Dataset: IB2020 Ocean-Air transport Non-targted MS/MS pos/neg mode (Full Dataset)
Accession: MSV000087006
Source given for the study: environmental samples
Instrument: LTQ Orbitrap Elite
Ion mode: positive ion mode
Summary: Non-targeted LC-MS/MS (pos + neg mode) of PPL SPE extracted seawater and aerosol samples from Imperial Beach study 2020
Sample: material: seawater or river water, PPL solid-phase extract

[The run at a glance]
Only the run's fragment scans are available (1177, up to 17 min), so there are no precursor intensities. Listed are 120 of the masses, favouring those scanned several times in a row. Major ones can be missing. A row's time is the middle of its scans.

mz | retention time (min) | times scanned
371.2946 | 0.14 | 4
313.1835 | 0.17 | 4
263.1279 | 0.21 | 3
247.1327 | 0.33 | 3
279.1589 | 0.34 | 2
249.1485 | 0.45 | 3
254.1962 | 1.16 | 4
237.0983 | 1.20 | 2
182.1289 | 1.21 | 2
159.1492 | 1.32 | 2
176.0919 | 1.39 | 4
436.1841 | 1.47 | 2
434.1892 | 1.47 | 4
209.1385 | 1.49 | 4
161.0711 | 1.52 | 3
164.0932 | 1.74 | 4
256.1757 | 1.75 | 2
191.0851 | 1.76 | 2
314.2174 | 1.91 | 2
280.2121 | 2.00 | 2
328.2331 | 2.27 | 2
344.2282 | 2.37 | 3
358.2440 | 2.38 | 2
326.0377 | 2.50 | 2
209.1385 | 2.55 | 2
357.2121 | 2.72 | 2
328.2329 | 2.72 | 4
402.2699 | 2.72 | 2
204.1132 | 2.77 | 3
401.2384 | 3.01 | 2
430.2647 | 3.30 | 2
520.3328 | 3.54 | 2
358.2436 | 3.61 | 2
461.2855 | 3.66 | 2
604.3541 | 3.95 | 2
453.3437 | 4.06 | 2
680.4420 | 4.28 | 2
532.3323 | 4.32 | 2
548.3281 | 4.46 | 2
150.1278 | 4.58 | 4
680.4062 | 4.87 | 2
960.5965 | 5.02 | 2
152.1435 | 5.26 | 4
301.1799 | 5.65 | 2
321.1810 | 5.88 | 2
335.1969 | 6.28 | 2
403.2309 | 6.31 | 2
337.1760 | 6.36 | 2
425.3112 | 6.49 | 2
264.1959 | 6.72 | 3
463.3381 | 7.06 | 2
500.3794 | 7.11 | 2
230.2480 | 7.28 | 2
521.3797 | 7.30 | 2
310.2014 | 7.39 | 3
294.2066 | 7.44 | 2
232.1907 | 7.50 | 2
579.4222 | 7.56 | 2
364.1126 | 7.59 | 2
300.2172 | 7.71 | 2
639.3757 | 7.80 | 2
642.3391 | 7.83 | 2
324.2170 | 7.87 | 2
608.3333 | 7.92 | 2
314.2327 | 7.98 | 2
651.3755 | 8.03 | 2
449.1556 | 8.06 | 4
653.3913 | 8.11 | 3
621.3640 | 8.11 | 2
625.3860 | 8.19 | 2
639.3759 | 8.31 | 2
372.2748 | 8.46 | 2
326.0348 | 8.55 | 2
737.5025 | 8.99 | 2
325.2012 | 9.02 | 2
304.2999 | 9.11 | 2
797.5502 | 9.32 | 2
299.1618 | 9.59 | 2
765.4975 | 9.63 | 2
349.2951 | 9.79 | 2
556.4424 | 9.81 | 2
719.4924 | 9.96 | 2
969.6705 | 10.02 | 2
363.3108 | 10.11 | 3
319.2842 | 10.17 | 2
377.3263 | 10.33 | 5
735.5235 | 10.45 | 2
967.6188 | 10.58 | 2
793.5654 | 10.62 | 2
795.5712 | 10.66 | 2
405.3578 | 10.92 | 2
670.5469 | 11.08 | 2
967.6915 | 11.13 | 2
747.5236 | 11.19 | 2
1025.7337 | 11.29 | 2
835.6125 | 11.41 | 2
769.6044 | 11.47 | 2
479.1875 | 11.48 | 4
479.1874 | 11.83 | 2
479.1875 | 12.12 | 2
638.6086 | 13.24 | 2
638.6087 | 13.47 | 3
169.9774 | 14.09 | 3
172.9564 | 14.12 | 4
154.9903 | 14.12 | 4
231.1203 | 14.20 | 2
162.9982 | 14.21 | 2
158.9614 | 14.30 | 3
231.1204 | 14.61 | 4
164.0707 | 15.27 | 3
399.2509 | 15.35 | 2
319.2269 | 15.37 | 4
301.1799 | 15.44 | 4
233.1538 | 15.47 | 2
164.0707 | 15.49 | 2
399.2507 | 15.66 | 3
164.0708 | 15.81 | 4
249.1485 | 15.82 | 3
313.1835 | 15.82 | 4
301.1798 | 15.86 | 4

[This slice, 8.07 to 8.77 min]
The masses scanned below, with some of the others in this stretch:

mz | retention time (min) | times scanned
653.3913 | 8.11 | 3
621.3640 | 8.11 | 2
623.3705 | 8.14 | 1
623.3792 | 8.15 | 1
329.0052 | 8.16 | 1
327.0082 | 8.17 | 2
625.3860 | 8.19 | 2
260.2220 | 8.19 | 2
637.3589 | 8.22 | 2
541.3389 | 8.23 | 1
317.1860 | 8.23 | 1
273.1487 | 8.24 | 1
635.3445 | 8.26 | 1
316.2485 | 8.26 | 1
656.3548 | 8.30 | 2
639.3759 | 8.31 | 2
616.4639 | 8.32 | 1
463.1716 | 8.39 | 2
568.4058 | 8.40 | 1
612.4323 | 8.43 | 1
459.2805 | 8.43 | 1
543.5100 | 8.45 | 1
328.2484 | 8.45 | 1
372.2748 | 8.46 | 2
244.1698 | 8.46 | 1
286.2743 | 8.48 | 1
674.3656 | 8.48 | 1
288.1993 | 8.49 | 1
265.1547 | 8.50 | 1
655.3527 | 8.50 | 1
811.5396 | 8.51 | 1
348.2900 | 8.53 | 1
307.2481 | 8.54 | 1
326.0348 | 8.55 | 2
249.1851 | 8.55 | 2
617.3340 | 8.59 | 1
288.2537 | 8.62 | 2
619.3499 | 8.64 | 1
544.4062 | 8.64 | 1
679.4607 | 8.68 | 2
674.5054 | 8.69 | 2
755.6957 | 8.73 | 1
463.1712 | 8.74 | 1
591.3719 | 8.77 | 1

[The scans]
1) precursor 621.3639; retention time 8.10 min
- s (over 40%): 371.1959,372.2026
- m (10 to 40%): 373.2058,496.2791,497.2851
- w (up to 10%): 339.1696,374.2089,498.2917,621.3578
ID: C35H49N4O6+; most likely C35H48N4O6 as [M+H]+. No structure assigned.
Possible structures for C35H48N4O6 [M+H]+ (probability):
CCC1=C(C)C(Cc2[nH]c(C=C3N=C(CC4NC(=O)C(C)C4CC)C(C)=C3CCC(=O)OC)c(CCC(=O)OC)c2C)NC1=O (in silico): 0.18
none of these: 0.82
Annotated peaks:
621.3578 = C35H49N4O6+ (precursor)
497.2851 = C28H39N3O5+•
496.2791 = C28H38N3O5+
372.2026 = C21H28N2O4+•
371.1959 = C21H27N2O4+

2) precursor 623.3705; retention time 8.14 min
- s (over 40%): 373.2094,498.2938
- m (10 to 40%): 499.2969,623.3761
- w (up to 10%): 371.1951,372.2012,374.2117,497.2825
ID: Best ion formula, uncertain: C35H49N4O6+. What was isolated is the M+2 isotope of that ion.

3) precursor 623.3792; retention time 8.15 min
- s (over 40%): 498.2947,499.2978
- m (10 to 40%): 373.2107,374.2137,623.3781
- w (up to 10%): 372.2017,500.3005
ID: Best ion formula, uncertain: C35H51N4O6+.
Annotated peaks:
623.3781 = C35H51N4O6+ (precursor)
498.2947 = C28H40N3O5+
373.2107 = C21H29N2O4+

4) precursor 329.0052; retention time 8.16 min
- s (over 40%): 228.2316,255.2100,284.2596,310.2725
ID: Best ion formula, uncertain: C9H19Cl3O4P+. What was isolated is the M+2 isotope of that ion.

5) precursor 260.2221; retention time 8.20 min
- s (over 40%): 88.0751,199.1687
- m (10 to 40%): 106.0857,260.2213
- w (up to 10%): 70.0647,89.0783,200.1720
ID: C14H30NO3+; most likely C14H29NO3 as [M+H]+. No structure assigned.
Annotated peaks:
260.2213 = C14H30NO3+ (precursor)
199.1687 = C12H23O2+ (loss of C2H7NO)
106.0857 = C4H12NO2+
88.0751 = C4H10NO+
70.0647 = C4H8N+

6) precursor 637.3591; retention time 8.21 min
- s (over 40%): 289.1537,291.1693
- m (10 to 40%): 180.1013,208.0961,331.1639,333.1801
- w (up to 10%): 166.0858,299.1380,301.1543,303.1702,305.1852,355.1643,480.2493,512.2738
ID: C35H49N4O7+; most likely C35H48N4O7 as [M+H]+. No structure assigned. Class: Tetrapyrroles and derivatives.
Annotated peaks:
512.2738 = C28H38N3O6+
355.1643 = C20H23N2O4+
333.1801 = C18H25N2O4+
331.1639 = C18H23N2O4+
305.1852 = C17H25N2O3+
301.1543 = C17H21N2O3+
299.1380 = C17H19N2O3+
291.1693 = C16H23N2O3+
289.1537 = C16H21N2O3+
208.0961 = C11H14NO3+
180.1013 = C10H14NO2+
166.0858 = C9H12NO2+

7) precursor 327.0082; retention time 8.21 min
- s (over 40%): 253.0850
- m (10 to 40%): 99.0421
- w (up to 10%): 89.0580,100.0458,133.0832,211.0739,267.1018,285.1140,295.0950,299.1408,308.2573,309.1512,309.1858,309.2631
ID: Best ion formula, uncertain: C9H19Cl3O4P+. This scan alone may not settle the call.

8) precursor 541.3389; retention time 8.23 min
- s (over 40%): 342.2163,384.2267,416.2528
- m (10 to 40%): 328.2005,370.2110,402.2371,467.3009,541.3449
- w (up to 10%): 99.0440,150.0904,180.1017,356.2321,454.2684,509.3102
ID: C30H45N4O5+; most likely C30H44N4O5 as [M+H]+. No structure assigned.
Annotated peaks:
454.2684 = C26H36N3O4+ (loss of C4H9NO)
416.2528 = C23H34N3O4+
402.2371 = C22H32N3O4+
384.2267 = C22H30N3O3+
370.2110 = C21H28N3O3+
342.2163 = C20H28N3O2+
328.2005 = C19H26N3O2+
150.0904 = C9H12NO+

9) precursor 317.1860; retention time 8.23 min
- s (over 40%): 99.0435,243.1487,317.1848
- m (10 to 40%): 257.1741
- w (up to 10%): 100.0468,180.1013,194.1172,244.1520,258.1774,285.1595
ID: [M+H]+ of C18H24N2O3; a weak lead is CCC1=C(C)C(=O)NC1=Cc1[nH]c(C)c(CCC(=O)OC)c1C or something close to it.
Possible structures for C18H24N2O3 [M+H]+ (probability):
CCC1=C(C)C(=O)NC1=Cc1[nH]c(C)c(CCC(=O)OC)c1C: 0.10
none of these: 0.90
Annotated peaks:
317.1848 = C18H25N2O3+ (precursor)
243.1487 = C15H19N2O+ (loss of C3H6O2)
180.1013 = C10H14NO2+
99.0435 = C5H7O2+

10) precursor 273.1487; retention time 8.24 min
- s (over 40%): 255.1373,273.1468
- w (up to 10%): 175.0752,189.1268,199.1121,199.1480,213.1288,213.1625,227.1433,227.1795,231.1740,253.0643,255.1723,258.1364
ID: C17H21O3+; most likely C17H20O3 as [M+H]+. No structure assigned.
Annotated peaks:
273.1468 = C17H21O3+ (precursor)
255.1373 = C17H19O2+ (loss of H2O)

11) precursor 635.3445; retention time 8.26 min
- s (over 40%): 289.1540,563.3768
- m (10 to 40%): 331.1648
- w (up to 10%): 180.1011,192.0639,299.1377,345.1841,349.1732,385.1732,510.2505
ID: C35H47N4O7+; most likely C35H46N4O7 as [M+H]+. No structure assigned. This scan alone may not settle the call.
Annotated peaks:
385.1732 = C21H25N2O5+
349.1732 = C18H25N2O5+
345.1841 = C24H25O2+
331.1648 = C18H23N2O4+
299.1377 = C17H19N2O3+
289.1540 = C16H21N2O3+
192.0639 = C10H10NO3+
180.1011 = C10H14NO2+

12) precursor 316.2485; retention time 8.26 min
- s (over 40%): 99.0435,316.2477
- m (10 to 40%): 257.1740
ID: Ion formula C17H34NO4+; adduct and structure open.
Annotated peaks:
316.2477 = C17H34NO4+ (precursor)
257.1740 = C14H25O4+ (loss of C3H9N)
99.0435 = C5H7O2+

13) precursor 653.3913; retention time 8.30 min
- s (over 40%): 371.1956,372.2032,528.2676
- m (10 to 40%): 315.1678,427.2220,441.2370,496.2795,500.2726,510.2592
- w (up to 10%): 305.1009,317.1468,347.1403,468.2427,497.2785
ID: Best ion formula, uncertain: C36H53N4O7+. This scan alone may not settle the call.
Annotated peaks:
528.2676 = C28H38N3O7+
500.2726 = C27H38N3O6+
441.2370 = C25H33N2O5+
427.2220 = C24H31N2O5+
372.2032 = C21H28N2O4+•
371.1956 = C21H27N2O4+

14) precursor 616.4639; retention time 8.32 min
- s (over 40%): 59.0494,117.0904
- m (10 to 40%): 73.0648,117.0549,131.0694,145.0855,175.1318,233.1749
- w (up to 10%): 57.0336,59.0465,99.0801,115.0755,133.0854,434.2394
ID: [M+NH4]+ of C30H62O11; best candidate, uncertain: PPG (10), CC(O)COC(C)COC(C)COC(C)COC(C)COC(C)COC(C)COC(C)COC(C)COC(C)CO. Class: Organooxygen compounds.
Possible structures for C30H62O11 [M+NH4]+ (probability):
PPG (10), CC(O)COC(C)COC(C)COC(C)COC(C)COC(C)COC(C)COC(C)COC(C)COC(C)CO: 0.63
CC(O)COC(C)COC(C)COC(C)COC(C)COCC(C)OCC(C)OCC(C)OCC(C)OCC(C)O: 0.07
none of these: 0.30
Annotated peaks:
175.1318 = C9H19O3+
145.0855 = C7H13O3+
133.0854 = C6H13O3+
131.0694 = C6H11O3+
117.0904 = C6H13O2+
117.0549 = C5H9O3+
115.0755 = C6H11O2+
99.0801 = C6H11O+
73.0648 = C4H9O+
59.0494 = C3H7O+
57.0336 = C3H5O+

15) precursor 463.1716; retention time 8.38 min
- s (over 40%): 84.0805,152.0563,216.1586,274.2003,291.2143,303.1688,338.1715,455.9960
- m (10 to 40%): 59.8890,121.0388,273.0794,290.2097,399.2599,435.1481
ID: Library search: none. Formula: undetermined. Small ions: 84.0805 C5H10N+.

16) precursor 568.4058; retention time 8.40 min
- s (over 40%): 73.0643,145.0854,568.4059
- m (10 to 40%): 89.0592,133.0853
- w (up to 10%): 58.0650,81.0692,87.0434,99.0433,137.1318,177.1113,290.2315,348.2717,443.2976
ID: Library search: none. Ranked ion formulas (unconfirmed): C28H58NO10+, score 0.72. Assuming C28H58NO10+: fragments: 348.2717 C18H38NO5+, 290.2315 C15H32NO4+, 177.1113 C8H17O4+, 145.0854 C7H13O3+, 137.1318 C10H17+, 133.0853 C6H13O3+, 99.0433 C5H7O2+, 89.0592 C4H9O2+, 87.0434 C4H7O2+, 81.0692 C6H9+, 73.0643 C4H9O+.

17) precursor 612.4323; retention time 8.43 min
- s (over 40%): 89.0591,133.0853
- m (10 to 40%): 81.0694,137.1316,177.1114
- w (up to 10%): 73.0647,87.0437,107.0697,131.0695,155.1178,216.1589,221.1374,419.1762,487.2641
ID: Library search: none. Ranked ion formulas (unconfirmed): C30H62NO11+, score 0.55. If right, neutral C30H58O11, [M+NH4]+. Assuming C30H62NO11+: peaks explained: 221.1374 C10H21O5+, 216.1589 C11H22NO3+, 177.1114 C8H17O4+, 137.1316 C10H17+, 133.0853 C6H13O3+, 131.0695 C6H11O3+, 107.0697 C4H11O3+, 89.0591 C4H9O2+, 87.0437 C4H7O2+, 81.0694 C6H9+, 73.0647 C4H9O+.

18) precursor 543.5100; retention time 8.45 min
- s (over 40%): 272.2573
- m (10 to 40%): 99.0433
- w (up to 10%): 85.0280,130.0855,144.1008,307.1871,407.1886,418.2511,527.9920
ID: Best ion formula, uncertain: C32H67N2O4+.
Annotated peaks:
272.2573 = C16H34NO2+
99.0433 = C5H7O2+

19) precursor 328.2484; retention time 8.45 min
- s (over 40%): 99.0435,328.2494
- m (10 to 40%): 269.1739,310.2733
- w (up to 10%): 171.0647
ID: Ion formula C18H34NO4+; adduct and structure open.
Annotated peaks:
328.2494 = C18H34NO4+ (precursor)
269.1739 = C15H25O4+ (loss of C3H9N)
99.0435 = C5H7O2+

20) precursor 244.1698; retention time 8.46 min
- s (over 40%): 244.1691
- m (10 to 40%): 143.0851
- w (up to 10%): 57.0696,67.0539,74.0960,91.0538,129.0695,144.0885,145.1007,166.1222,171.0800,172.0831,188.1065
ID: [M+H]+ of C16H21NO; best candidate, uncertain: Isobutylphendienamide, CC(C)CNC(=O)C=CC=CCc1ccccc1.
Possible structures for C16H21NO [M+H]+ (probability):
Isobutylphendienamide, CC(C)CNC(=O)C=CC=CCc1ccccc1: 0.63
none of these: 0.37
Annotated peaks:
244.1691 = C16H22NO+ (precursor)
188.1065 = C12H14NO+ (loss of C4H8)
171.0800 = C12H11O+ (loss of C4H11N)
166.1222 = C10H16NO+ (loss of C6H6)
145.1007 = C11H13+ (loss of C5H9NO)
143.0851 = C11H11+
129.0695 = C10H9+
91.0538 = C7H7+
74.0960 = C4H12N+
57.0696 = C4H9+

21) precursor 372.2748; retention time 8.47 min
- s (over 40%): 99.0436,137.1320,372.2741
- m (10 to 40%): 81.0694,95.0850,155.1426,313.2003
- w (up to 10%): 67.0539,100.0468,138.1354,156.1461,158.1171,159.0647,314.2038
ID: Ion formula C20H38NO5+; adduct and structure open.
Annotated peaks:
372.2741 = C20H38NO5+ (precursor)
313.2003 = C17H29O5+ (loss of C3H9N)
159.0647 = C7H11O4+
158.1171 = C8H16NO2+
155.1426 = C10H19O+
137.1320 = C10H17+
99.0436 = C5H7O2+
95.0850 = C7H11+
81.0694 = C6H9+

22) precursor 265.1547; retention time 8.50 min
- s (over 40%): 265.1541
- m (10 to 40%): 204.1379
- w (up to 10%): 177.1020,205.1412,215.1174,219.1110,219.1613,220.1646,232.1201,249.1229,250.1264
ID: Ion formula C14H21N2O3+; adduct and structure open.
Annotated peaks:
265.1541 = C14H21N2O3+ (precursor)
249.1229 = C13H17N2O3+ (loss of CH4)
215.1174 = C13H15N2O+
204.1379 = C13H18NO+ (loss of CH3NO2)

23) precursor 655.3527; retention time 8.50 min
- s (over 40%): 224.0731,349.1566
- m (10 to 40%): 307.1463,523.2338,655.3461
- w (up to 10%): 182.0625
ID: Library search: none. Ranked ion formulas (unconfirmed): C35H51N4O6S+, score 0.17.

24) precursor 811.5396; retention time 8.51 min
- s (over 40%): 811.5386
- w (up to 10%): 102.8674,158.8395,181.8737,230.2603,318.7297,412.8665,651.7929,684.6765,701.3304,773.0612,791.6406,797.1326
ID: Best ion formula, uncertain: C39H80NaO15+. This ion alone may not settle the call.

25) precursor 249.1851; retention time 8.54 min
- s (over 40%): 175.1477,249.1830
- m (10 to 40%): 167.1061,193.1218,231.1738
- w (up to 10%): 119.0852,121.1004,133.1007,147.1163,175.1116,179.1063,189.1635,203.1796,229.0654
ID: C16H25O2+; most likely C16H24O2 as [M+H]+. No structure assigned.
Annotated peaks:
249.1830 = C16H25O2+ (precursor)
231.1738 = C16H23O+ (loss of H2O)
193.1218 = C12H17O2+ (loss of C4H8)
189.1635 = C14H21+ (loss of C2H4O2)
179.1063 = C11H15O2+ (loss of C5H10)
175.1477 = C13H19+ (loss of C3H6O2)
175.1116 = C12H15O+ (loss of C4H10O)
167.1061 = C10H15O2+ (loss of C6H10)
147.1163 = C11H15+
133.1007 = C10H13+
121.1004 = C9H13+
119.0852 = C9H11+

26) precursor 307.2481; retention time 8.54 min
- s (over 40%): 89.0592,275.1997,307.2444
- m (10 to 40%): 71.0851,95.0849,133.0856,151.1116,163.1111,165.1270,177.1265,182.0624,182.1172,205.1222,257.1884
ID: Best ion formula, uncertain: C16H35O5+.

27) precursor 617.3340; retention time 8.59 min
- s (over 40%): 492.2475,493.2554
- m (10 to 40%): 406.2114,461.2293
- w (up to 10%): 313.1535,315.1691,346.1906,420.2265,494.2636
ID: C35H45N4O6+; most likely C35H44N4O6 as [M+H]+. No structure assigned.
Annotated peaks:
494.2636 = C28H36N3O5+
493.2554 = C30H37O6+
492.2475 = C28H34N3O5+
461.2293 = C29H33O5+
406.2114 = C24H28N3O3+
313.1535 = C18H21N2O3+

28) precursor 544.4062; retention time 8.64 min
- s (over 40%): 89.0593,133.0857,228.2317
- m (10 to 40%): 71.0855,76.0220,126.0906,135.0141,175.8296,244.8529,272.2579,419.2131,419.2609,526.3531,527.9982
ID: Ion formula C26H58NO10+; adduct and structure open. This scan alone may not settle the call.
Annotated peaks:
272.2579 = C16H34NO2+
228.2317 = C14H30NO+
133.0857 = C6H13O3+
89.0593 = C4H9O2+
71.0855 = C5H11+

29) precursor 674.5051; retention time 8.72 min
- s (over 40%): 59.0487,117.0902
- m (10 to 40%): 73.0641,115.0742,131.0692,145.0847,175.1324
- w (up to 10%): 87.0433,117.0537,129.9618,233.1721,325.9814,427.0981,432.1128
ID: Likely PPG (11), CC(O)COC(C)COC(C)COC(C)COC(C)COC(C)COC(C)COC(C)COC(C)COC(C)COC(C)CO (C33H68O12, [M+NH4]+).
Possible structures for C33H68O12 [M+NH4]+ (probability):
PPG (11), CC(O)COC(C)COC(C)COC(C)COC(C)COC(C)COC(C)COC(C)COC(C)COC(C)COC(C)CO: 0.88
none of these: 0.12
Annotated peaks:
175.1324 = C9H19O3+
145.0847 = C7H13O3+
131.0692 = C6H11O3+
117.0902 = C6H13O2+
117.0537 = C5H9O3+
115.0742 = C6H11O2+
87.0433 = C4H7O2+
73.0641 = C4H9O+
59.0487 = C3H7O+

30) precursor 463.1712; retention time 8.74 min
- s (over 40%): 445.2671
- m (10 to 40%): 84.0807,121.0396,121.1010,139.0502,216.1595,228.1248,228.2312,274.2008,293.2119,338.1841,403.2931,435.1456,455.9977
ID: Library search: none. Formula: undetermined. Small ions: 121.1010 C9H13+, 84.0807 C5H10N+.

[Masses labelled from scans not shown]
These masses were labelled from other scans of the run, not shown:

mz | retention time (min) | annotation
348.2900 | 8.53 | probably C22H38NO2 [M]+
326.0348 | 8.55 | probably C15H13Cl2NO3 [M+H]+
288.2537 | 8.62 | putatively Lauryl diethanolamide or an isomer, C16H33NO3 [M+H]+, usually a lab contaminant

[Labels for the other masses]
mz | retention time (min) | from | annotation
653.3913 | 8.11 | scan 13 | tentatively C36H53N4O7+
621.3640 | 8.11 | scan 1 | probably C35H48N4O6 [M+H]+
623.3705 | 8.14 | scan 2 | perhaps an isotope peak of C35H49N4O6+
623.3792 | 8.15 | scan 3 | tentatively C35H51N4O6+
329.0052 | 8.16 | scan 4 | perhaps an isotope peak of C9H19Cl3O4P+
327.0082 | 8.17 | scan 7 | tentatively C9H19Cl3O4P+
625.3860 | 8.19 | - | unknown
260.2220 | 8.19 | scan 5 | probably C14H29NO3 [M+H]+
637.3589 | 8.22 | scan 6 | probably C35H48N4O7 [M+H]+
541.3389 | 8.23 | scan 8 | probably C30H44N4O5 [M+H]+
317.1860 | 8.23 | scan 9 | tentatively CCC1=C(C)C(=O)NC1=Cc1[nH]c(C)c(CCC(=O)OC)c1C or an isomer, C18H24N2O3 [M+H]+
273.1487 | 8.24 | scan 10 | probably C17H20O3 [M+H]+
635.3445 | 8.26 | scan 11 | probably C35H46N4O7 [M+H]+
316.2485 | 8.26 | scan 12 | C17H34NO4+
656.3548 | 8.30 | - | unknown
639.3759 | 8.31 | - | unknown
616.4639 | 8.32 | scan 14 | tentatively PPG (10), C30H62O11 [M+NH4]+, usually a lab contaminant
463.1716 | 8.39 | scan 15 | unknown
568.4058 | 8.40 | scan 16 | unknown
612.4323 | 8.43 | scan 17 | unknown
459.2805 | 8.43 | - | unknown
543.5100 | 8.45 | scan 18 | tentatively C32H67N2O4+
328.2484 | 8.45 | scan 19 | C18H34NO4+
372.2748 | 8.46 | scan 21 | C20H38NO5+
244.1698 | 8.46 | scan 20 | tentatively Isobutylphendienamide, C16H21NO [M+H]+
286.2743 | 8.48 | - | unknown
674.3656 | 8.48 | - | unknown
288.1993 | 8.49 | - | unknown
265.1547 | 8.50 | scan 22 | C14H21N2O3+
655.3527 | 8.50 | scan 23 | unknown
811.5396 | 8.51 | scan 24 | tentatively C39H80NaO15+
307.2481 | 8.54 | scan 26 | tentatively C16H35O5+
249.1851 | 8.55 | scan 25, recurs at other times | probably C16H24O2 [M+H]+ (perhaps background, or a peak's tail)
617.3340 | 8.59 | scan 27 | probably C35H44N4O6 [M+H]+
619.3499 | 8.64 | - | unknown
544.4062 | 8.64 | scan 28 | probably C26H58NO10+
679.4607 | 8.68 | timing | probably [M+Na]+ of the molecule that gives 674.5054 (likely PPG (11)), usually a lab contaminant
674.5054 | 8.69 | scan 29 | likely PPG (11), C33H68O12 [M+NH4]+, usually a lab contaminant
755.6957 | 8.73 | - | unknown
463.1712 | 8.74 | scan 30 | unknown
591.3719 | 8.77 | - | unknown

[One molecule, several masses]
- At 8.69 min, 2 masses probably come from one molecule, likely PPG (11) (C33H68O12), usually a lab contaminant: 674.5054 [M+NH4]+ and 679.4607 [M+Na]+.